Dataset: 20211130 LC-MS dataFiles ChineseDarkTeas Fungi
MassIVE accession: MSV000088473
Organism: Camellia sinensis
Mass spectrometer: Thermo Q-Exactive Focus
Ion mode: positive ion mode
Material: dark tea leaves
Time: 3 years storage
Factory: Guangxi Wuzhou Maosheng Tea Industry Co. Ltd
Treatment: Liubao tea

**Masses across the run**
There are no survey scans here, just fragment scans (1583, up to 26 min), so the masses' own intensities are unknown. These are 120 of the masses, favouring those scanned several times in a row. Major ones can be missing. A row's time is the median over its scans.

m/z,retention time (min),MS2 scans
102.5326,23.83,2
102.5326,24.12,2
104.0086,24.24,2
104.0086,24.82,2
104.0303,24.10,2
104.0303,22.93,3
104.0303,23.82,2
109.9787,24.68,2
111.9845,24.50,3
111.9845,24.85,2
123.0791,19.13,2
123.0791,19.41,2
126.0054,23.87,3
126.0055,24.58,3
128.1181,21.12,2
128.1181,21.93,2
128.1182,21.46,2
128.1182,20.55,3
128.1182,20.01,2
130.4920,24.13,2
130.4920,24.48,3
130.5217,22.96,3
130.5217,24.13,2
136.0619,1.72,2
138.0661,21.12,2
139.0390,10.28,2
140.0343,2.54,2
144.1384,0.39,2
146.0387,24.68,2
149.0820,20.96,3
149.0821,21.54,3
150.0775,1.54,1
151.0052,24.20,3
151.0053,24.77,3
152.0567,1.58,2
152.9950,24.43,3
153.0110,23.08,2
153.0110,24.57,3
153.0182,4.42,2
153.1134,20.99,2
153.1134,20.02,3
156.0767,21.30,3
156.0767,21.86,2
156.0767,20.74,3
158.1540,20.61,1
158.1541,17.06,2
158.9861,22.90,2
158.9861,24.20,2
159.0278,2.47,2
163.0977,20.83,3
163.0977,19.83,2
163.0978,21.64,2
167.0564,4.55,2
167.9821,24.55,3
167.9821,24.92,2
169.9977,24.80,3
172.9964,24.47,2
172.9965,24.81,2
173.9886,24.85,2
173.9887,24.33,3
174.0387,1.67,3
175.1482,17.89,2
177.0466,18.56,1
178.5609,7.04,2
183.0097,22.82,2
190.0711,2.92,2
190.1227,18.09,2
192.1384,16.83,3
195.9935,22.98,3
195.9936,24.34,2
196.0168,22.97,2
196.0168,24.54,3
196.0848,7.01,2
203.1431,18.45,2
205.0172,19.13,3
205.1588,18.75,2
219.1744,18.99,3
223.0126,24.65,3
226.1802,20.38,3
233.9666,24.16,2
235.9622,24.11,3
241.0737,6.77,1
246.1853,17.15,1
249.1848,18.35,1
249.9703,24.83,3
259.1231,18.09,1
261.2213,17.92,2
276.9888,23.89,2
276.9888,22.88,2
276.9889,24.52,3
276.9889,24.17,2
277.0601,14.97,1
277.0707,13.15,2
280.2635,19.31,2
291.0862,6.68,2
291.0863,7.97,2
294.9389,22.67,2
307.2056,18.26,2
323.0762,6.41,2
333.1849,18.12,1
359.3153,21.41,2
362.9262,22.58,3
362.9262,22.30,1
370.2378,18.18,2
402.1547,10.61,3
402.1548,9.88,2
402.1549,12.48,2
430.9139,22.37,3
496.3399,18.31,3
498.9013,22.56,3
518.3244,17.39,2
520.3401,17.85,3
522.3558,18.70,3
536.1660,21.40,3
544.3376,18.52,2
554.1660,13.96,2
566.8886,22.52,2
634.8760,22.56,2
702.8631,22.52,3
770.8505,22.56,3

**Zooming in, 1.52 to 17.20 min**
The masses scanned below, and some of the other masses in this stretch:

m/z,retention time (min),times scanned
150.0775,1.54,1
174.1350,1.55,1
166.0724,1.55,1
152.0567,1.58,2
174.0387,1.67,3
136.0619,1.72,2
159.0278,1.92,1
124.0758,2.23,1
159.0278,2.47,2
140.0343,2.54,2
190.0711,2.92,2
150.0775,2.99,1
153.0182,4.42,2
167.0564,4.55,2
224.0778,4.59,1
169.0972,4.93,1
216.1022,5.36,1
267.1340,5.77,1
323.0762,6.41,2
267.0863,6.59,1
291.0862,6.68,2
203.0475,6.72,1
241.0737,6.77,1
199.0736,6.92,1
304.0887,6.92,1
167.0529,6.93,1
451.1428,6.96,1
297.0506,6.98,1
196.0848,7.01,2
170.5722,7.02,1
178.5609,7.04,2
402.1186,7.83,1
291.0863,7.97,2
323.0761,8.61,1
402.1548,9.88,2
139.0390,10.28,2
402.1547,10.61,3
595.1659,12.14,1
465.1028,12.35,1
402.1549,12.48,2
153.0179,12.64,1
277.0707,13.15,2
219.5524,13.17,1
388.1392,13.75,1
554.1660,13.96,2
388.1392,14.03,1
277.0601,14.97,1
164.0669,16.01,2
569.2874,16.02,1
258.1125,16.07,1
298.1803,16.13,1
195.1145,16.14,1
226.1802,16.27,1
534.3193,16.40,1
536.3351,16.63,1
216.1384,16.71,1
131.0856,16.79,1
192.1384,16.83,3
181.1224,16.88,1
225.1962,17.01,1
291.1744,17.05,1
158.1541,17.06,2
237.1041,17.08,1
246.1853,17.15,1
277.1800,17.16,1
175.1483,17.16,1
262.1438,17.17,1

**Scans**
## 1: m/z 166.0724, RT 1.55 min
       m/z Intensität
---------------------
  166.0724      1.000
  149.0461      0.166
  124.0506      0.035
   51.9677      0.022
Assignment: Likely formula C6H7N5O ([M+H]+, ion C6H8N5O+). Estimated probability 0.99.
Peaks:
  124.0506 C5H6N3O+ (CH2N2 lost)
  149.0461 C6H5N4O+ (NH3 lost)
  166.0724 precursor
Candidates for C6H7N5O [M+H]+, with the chance of each:
  7-MeG, Cn1cnc2nc(N)nc(O)c21 (0.32)
  9-Methylguanine, Cn1cnc2c(O)nc(N)nc21 (0.09)
  2,6-diamino-3,5-dihydropyrrolo[3,2-d]pyrimidin-4-one, Nc1cc2nc(N)[nH]c(=O)c2[nH]1 (0.08)
  not listed (0.51)

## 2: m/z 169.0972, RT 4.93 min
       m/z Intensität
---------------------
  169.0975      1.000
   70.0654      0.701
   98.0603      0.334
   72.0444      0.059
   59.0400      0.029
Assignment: Likely formula C8H12N2O2 ([M+H]+, ion C8H13N2O2+). Estimated probability 0.94.
Peaks:
  70.0654 C4H8N+ (C4H5NO2 lost)
  72.0444 C3H6NO+ (C5H7NO lost)
  98.0603 C5H8NO+ (C3H5NO lost)
  169.0975 precursor

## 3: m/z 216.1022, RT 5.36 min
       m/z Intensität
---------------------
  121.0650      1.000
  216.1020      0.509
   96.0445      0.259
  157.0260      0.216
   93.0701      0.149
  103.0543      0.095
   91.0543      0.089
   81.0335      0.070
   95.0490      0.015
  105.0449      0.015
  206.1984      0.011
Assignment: Likely formula C13H13NO2 ([M+H]+, ion C13H14NO2+). Estimated probability 0.79.
Peaks:
  81.0335 C5H5O+
  91.0543 C7H7+
  93.0701 C7H9+
  96.0445 C5H6NO+
  103.0543 C8H7+
  121.0650 C8H9O+ (C5H5NO lost)
  216.1020 precursor

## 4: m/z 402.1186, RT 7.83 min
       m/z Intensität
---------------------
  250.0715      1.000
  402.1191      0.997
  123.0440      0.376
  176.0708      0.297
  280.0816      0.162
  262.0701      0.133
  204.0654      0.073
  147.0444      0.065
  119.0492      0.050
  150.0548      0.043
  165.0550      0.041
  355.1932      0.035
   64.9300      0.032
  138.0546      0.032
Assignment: Likely formula C20H19NO8 ([M+H]+, ion C20H20NO8+). Estimated probability 0.79.
Peaks:
  119.0492 C8H7O+
  123.0440 C7H7O2+
  147.0444 C9H7O2+
  150.0548 C8H8NO2+
  165.0550 C9H9O3+
  176.0708 C10H10NO2+
  204.0654 C11H10NO3+
  250.0715 C12H12NO5+
  280.0816 C13H14NO6+
  402.1191 precursor
Candidates for C20H19NO8 [M+H]+, with the chance of each:
  O=C(O)C1CCC(=O)N1c1cc(O)cc2c1CC(O)C(c1ccc(O)c(O)c1)O2 (in silico) (0.14)
  O=C(O)C1=CCC(c2c(O)cc(O)c3c2OC(c2ccc(O)c(O)c2)C(O)C3)N1 (in silico) (0.03)
  not listed (0.83)

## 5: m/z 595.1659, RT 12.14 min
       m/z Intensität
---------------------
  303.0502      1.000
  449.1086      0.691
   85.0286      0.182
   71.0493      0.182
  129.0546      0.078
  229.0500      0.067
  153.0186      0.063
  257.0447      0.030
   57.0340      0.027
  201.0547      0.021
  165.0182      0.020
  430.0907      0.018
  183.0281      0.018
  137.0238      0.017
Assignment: Level 2: Quercetin-3,7-O-alpha-L-dirhamnopyranoside | C27H30O15 | [M+H]+ | CC1OC(Oc2cc(O)c3c(=O)c(OC4OC(C)C(O)C(O)C4O)c(-c4ccc(O)c(O)c4)oc3c2)C(O)C(O)C1O No standard was run, so an isomer is possible. (Phenylpropanoids and polyketides > Flavonoids).
Peaks:
  71.0493 C4H7O+
  85.0286 C4H5O2+
  129.0546 C6H9O3+
  303.0502 C15H11O7+
  449.1086 C21H21O11+

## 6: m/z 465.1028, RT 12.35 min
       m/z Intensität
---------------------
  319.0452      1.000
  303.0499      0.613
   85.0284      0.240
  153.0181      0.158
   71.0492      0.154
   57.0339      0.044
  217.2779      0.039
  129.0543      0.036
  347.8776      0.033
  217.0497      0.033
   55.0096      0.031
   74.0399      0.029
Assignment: Tentative: Myricitrin (C21H20O12, [M+H]+), CC1OC(Oc2c(-c3cc(O)c(O)c(O)c3)oc3cc(O)cc(O)c3c2=O)C(O)C(O)C1O, or a close isomer.
Peaks:
  71.0492 C4H7O+
  85.0284 C4H5O2+
  129.0543 C6H9O3+
  153.0181 C7H5O4+
  217.0497 C12H9O4+
  303.0499 C15H11O7+
  319.0452 C15H11O8+

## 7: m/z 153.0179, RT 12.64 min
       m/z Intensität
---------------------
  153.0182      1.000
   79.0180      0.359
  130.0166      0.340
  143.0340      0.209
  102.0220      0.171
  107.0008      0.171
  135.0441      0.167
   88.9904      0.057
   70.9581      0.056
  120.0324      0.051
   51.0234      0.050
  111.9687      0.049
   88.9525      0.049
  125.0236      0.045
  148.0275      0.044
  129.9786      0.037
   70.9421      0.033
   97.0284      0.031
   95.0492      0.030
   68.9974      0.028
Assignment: Gallic acid, O=C(O)c1cc(O)c(O)c(O)c1 or a close isomer (C7H6O5, [M+H-H2O]+).

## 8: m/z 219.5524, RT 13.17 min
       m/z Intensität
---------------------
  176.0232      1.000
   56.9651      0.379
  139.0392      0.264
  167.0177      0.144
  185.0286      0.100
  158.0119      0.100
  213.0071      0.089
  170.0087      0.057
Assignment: Formula: undetermined. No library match.

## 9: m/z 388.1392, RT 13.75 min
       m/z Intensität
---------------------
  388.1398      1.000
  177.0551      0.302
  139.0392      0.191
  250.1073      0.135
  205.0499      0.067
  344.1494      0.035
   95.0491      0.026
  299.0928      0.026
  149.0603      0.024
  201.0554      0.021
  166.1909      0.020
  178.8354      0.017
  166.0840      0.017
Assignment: The ion is C20H22NO7+. Estimated probability 0.99.
Peaks:
  95.0491 C6H7O+
  139.0392 C7H7O3+
  149.0603 C9H9O2+
  177.0551 C10H9O3+
  201.0554 C12H9O3+
  205.0499 C11H9O4+
  250.1073 C13H16NO4+
  299.0928 C17H15O5+ (C3H7NO2 lost)
  344.1494 C19H22NO5+ (CO2 lost)
  388.1398 precursor

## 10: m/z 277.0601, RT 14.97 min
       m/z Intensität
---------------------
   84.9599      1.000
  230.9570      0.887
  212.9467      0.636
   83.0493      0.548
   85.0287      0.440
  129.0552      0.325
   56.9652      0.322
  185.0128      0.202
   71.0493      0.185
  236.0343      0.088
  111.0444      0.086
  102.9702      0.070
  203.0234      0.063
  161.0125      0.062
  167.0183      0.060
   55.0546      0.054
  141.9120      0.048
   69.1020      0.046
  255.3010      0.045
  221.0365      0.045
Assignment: By mass alone: 129.0552 C6H9O3+, 111.0444 C6H7O2+, 85.0287 C4H5O2+, 83.0493 C5H7O+, 71.0493 C4H7O+, 55.0546 C4H7+. Formula: undetermined. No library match.

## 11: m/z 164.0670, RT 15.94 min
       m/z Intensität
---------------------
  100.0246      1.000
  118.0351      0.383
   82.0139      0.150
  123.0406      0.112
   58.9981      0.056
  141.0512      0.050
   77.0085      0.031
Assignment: Probably not a sample metabolite as such: magnesium adduct ion, MgC6H10N3O+. Estimated probability 0.56.

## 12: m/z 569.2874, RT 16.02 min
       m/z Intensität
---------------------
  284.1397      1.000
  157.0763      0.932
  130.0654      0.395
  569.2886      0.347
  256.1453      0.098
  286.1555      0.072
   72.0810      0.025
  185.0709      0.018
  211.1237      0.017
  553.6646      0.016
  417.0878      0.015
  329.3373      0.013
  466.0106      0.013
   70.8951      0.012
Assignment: Tentatively Eurocristatine, CC(C)C1NC(=O)C2CC3(C45CC6C(=O)NC(C(C)C)C(=O)N6C4Nc4ccccc45)c4ccccc4NC3N2C1=O or a related isomer (C32H36N6O4, [M+H]+). Estimated probability 0.68.
Peaks:
  130.0654 C9H8N+
  157.0763 C10H9N2+
  256.1453 C15H18N3O+
  284.1397 C16H18N3O2+
  286.1555 C16H20N3O2+
  569.2886 precursor

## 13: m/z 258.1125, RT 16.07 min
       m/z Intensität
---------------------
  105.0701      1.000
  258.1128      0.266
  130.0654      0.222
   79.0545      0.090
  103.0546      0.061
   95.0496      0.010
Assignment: Tentatively O=C(O)c1ccc(O)c(NCCc2ccccc2)c1 or a related isomer (C15H15NO3, [M+H]+). Estimated probability 0.61.
Peaks:
  79.0545 C6H7+
  103.0546 C8H7+
  105.0701 C8H9+
  130.0654 C9H8N+
  258.1128 precursor
Candidates for C15H15NO3 [M+H]+, with the chance of each:
  O=C(O)c1ccc(O)c(NCCc2ccccc2)c1 (0.40)
  6-methyl-4-oxo-1-(2-phenylethyl)pyridine-3-carboxylic acid, Cc1cc(=O)c(C(=O)O)cn1CCc1ccccc1 (0.06)
  not listed (0.54)

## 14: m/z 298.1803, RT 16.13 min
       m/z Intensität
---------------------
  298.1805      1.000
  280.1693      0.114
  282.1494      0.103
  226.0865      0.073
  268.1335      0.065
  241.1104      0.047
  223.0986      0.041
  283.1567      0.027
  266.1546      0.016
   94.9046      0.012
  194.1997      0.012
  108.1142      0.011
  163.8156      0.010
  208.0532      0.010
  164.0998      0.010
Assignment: Tentatively 5,5-dimethyl-8-pentylchromeno[4,3-c]pyridin-10-ol, CCCCCc1cc(O)c2c(c1)OC(C)(C)c1ccncc1-2 (C19H23NO2, [M+H]+). Estimated probability 0.57.
Peaks:
  223.0986 C15H13NO+•
  226.0865 C14H12NO2+ (C5H12 lost)
  241.1104 C15H15NO2+•
  266.1546 C18H20NO+ (CH4O lost)
  268.1335 C17H18NO2+ (C2H6 lost)
  280.1693 C19H22NO+ (H2O lost)
  282.1494 C18H20NO2+ (CH4 lost)
  283.1567 C18H21NO2+•
  298.1805 precursor
Candidates for C19H23NO2 [M+H]+, with the chance of each:
  5,5-dimethyl-8-pentylchromeno[4,3-c]pyridin-10-ol, CCCCCc1cc(O)c2c(c1)OC(C)(C)c1ccncc1-2 (0.57)
  not listed (0.43)

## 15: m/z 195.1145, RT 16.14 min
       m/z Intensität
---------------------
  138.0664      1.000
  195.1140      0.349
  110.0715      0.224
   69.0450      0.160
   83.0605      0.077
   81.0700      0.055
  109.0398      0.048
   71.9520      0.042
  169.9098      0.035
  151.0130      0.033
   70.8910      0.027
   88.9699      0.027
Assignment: By mass alone: 83.0605 C4H7N2+, 81.0700 C6H9+, 69.0450 C3H5N2+. Formula: undetermined. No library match.

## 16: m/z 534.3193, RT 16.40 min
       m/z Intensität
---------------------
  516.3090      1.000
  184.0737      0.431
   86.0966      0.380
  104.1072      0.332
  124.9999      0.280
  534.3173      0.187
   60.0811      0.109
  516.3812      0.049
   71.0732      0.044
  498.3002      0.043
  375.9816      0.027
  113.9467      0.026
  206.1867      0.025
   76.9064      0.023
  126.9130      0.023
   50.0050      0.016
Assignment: Probably PC 18:2, C26H48NO8P, as [M+H]+. Estimated probability 0.76.
Peaks:
  60.0811 C3H10N+
  86.0966 C5H12N+
  104.1072 C5H14NO+
  124.9999 C2H6O4P+
  184.0737 C5H15NO4P+
  516.3090 C26H47NO7P+ (H2O lost)
  534.3173 precursor

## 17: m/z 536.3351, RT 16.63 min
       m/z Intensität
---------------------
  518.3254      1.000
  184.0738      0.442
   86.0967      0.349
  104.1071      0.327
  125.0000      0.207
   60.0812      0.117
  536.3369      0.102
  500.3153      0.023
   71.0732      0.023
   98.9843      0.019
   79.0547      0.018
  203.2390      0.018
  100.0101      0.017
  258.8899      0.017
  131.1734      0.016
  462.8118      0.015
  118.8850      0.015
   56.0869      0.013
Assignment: A weak lead: LPC 18:2;O, C26H50NO8P, [M+H]+. Estimated probability 0.91.
Peaks:
  60.0812 C3H10N+
  86.0967 C5H12N+
  104.1071 C5H14NO+
  125.0000 C2H6O4P+
  184.0738 C5H15NO4P+
  518.3254 C26H49NO7P+ (H2O lost)
  536.3369 precursor

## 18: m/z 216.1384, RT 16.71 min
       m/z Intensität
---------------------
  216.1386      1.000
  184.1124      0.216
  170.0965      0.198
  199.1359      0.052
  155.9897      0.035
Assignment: Likely formula C14H17NO ([M+H]+, ion C14H18NO+). Estimated probability 0.86. Likely class: Quinolines and derivatives.
Peaks:
  170.0965 C12H12N+ (C2H6O lost)
  184.1124 C13H14N+ (CH4O lost)
  199.1359 C14H17N+•
  216.1386 precursor

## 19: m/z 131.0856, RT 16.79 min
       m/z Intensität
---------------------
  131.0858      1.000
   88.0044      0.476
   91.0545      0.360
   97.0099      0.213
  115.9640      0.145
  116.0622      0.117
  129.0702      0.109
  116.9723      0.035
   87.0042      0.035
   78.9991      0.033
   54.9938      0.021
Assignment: Best ion formula, uncertain: C10H11+.

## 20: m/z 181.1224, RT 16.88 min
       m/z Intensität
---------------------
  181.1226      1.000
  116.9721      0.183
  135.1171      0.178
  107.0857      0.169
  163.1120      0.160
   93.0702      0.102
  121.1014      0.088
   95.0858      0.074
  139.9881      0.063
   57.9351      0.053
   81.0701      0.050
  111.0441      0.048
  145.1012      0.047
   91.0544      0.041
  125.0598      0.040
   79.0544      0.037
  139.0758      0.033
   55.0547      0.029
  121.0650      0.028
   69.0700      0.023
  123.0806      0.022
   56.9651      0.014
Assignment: Likely Dihydroactinidiolide, CC1(C)CCCC2(C)OC(=O)C=C12 (C11H16O2, [M+H]+). Estimated probability 0.87.
Peaks:
  55.0547 C4H7+
  69.0700 C5H9+
  79.0544 C6H7+
  81.0701 C6H9+
  91.0544 C7H7+ (C4H10O2 lost)
  93.0702 C7H9+ (C4H8O2 lost)
  95.0858 C7H11+ (C4H6O2 lost)
  107.0857 C8H11+ (C3H6O2 lost)
  111.0441 C6H7O2+ (C5H10 lost)
  121.0650 C8H9O+ (C3H8O lost)
  121.1014 C9H13+ (C2H4O2 lost)
  123.0806 C8H11O+ (C3H6O lost)
  125.0598 C7H9O2+ (C4H8 lost)
  135.1171 C10H15+ (CH2O2 lost)
  139.0758 C8H11O2+ (C3H6 lost)
  145.1012 C11H13+ (2 H2O lost)
  163.1120 C11H15O+ (H2O lost)
  181.1226 precursor
Candidates for C11H16O2 [M+H]+, with the chance of each:
  Dihydroactinidiolide, CC1(C)CCCC2(C)OC(=O)C=C12 (0.87)
  not listed (0.13)

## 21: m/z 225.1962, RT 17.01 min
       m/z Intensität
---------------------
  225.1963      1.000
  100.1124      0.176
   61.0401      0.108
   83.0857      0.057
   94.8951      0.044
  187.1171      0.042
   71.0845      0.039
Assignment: Tentatively Dicyclohexylurea, O=C(NC1CCCCC1)NC1CCCCC1 (C13H24N2O, [M+H]+). Estimated probability 0.62. Likely class: Organic carbonic acids and derivatives.
Peaks:
  83.0857 C6H11+
  100.1124 C6H14N+
  225.1963 precursor
Candidates for C13H24N2O [M+H]+, with the chance of each:
  Dicyclohexylurea, O=C(NC1CCCCC1)NC1CCCCC1 (0.62)
  not listed (0.38)

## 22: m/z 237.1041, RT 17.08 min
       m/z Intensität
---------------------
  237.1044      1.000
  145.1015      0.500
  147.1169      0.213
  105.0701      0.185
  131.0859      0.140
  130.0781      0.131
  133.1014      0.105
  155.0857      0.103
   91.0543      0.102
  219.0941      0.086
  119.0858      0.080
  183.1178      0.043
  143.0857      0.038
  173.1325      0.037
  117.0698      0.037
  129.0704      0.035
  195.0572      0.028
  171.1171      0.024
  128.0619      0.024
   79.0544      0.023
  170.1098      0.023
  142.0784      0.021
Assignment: Mass differences fit H2O to 219.0941. Formula candidates: C14H18ClO+, score 0.78; C15H18K+, score 0.10. Assuming C14H18ClO+: peaks explained: 219.0941 C14H16Cl+, 195.0572 C11H12ClO+, 183.1178 C14H15+, 173.1325 C13H17+, 171.1171 C13H15+, 155.0857 C12H11+, 147.1169 C11H15+, 145.1015 C11H13+, 143.0857 C11H11+, 133.1014 C10H13+, 131.0859 C10H11+, 129.0704 C10H9+, 119.0858 C9H11+, 117.0698 C9H9+, 105.0701 C8H9+, 91.0543 C7H7+, 79.0544 C6H7+. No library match.

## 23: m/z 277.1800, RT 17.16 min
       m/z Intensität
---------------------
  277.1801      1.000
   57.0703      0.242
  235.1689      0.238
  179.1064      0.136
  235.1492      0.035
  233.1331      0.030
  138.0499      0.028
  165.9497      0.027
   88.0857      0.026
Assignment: Tentatively (2,6-ditert-butyl-4-formylphenyl) acetate, CC(=O)Oc1c(C(C)(C)C)cc(C=O)cc1C(C)(C)C or a related isomer (C17H24O3, [M+H]+). Estimated probability 0.50.
Peaks:
  57.0703 C4H9+
  179.1064 C11H15O2+ (C6H10O lost)
  235.1689 C15H23O2+ (C2H2O lost)
  277.1801 precursor
Candidates for C17H24O3 [M+H]+, with the chance of each:
  (2,6-ditert-butyl-4-formylphenyl) acetate, CC(=O)Oc1c(C(C)(C)C)cc(C=O)cc1C(C)(C)C (0.28)
  (2,4-ditert-butyl-6-formylphenyl) acetate, CC(=O)Oc1c(C=O)cc(C(C)(C)C)cc1C(C)(C)C (0.05)
  (3,6-ditert-butyl-2-formylphenyl) acetate, CC(=O)Oc1c(C(C)(C)C)ccc(C(C)(C)C)c1C=O (0.03)
  CC(=O)OC=C1C=C(C(C)(C)C)C(=O)C(C(C)(C)C)=C1 (0.03)
  not listed (0.61)

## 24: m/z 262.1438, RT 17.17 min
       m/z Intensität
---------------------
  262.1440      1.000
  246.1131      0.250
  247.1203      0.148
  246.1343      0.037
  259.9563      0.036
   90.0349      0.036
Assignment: Likely formula C15H19NO3 ([M+H]+, ion C15H20NO3+). Estimated probability 0.76.
Peaks:
  90.0349 C6H4N+
  246.1131 C14H16NO3+ (CH4 lost)
  247.1203 C14H17NO3+•
  262.1440 precursor

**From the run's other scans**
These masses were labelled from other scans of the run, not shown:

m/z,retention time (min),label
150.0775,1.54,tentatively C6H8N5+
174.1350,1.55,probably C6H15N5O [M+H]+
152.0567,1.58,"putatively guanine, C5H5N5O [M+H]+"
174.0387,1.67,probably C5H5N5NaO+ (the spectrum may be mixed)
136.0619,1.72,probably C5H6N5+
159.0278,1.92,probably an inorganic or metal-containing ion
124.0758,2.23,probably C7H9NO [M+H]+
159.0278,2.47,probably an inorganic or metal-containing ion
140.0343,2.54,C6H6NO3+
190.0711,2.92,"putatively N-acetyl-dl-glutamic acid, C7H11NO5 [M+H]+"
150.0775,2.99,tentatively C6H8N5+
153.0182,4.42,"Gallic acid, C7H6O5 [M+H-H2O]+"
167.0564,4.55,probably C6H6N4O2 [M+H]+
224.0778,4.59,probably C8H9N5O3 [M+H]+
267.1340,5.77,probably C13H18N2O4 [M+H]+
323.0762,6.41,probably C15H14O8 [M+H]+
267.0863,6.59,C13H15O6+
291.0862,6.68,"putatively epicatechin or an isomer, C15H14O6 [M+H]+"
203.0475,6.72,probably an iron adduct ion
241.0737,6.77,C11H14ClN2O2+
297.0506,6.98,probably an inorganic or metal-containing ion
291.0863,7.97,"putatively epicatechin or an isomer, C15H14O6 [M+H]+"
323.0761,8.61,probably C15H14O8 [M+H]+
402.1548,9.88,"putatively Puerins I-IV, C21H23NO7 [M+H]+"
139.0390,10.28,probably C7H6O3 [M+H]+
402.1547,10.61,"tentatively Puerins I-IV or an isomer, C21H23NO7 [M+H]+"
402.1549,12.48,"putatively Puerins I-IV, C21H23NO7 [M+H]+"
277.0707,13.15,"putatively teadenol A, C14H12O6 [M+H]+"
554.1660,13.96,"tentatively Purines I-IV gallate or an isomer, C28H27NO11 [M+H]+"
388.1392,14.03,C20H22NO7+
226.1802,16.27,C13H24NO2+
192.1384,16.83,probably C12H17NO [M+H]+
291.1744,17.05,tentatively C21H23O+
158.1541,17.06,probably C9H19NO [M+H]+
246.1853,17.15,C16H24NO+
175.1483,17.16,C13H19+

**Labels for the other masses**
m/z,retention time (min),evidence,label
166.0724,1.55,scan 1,probably C6H7N5O [M+H]+
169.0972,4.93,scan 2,probably C8H12N2O2 [M+H]+
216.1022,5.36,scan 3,probably C13H13NO2 [M+H]+
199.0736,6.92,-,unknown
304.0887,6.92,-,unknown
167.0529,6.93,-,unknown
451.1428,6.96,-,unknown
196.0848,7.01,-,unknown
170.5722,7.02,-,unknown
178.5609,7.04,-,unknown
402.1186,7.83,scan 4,probably C20H19NO8 [M+H]+
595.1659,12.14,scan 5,"putatively Quercetin-3,7-O-alpha-L-dirhamnopyranoside or an isomer, C27H30O15 [M+H]+"
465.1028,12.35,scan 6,"tentatively Myricitrin or an isomer, C21H20O12 [M+H]+"
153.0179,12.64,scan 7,"likely Gallic acid or an isomer, C7H6O5 [M+H-H2O]+"
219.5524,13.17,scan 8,unknown
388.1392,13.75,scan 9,C20H22NO7+
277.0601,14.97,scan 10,unknown
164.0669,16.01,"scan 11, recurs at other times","probably a magnesium adduct ion (perhaps background, or a peak's tail)"
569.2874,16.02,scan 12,"tentatively Eurocristatine or an isomer, C32H36N6O4 [M+H]+"
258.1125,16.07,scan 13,"tentatively O=C(O)c1ccc(O)c(NCCc2ccccc2)c1 or an isomer, C15H15NO3 [M+H]+"
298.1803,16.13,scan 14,"tentatively 5,5-dimethyl-8-pentylchromeno[4,3-c]pyridin-10-ol, C19H23NO2 [M+H]+"
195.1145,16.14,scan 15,unknown
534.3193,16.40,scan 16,"likely PC 18:2, C26H48NO8P [M+H]+"
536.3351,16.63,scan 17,"tentatively LPC 18:2;O, C26H50NO8P [M+H]+"
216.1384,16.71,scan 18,probably C14H17NO [M+H]+
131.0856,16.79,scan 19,tentatively C10H11+
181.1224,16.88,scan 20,"likely Dihydroactinidiolide, C11H16O2 [M+H]+"
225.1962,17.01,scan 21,"tentatively Dicyclohexylurea, C13H24N2O [M+H]+, usually a lab contaminant"
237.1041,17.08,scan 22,unknown
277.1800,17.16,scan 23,"tentatively (2,6-ditert-butyl-4-formylphenyl) acetate or an isomer, C17H24O3 [M+H]+, usually a lab contaminant"
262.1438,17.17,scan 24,probably C15H19NO3 [M+H]+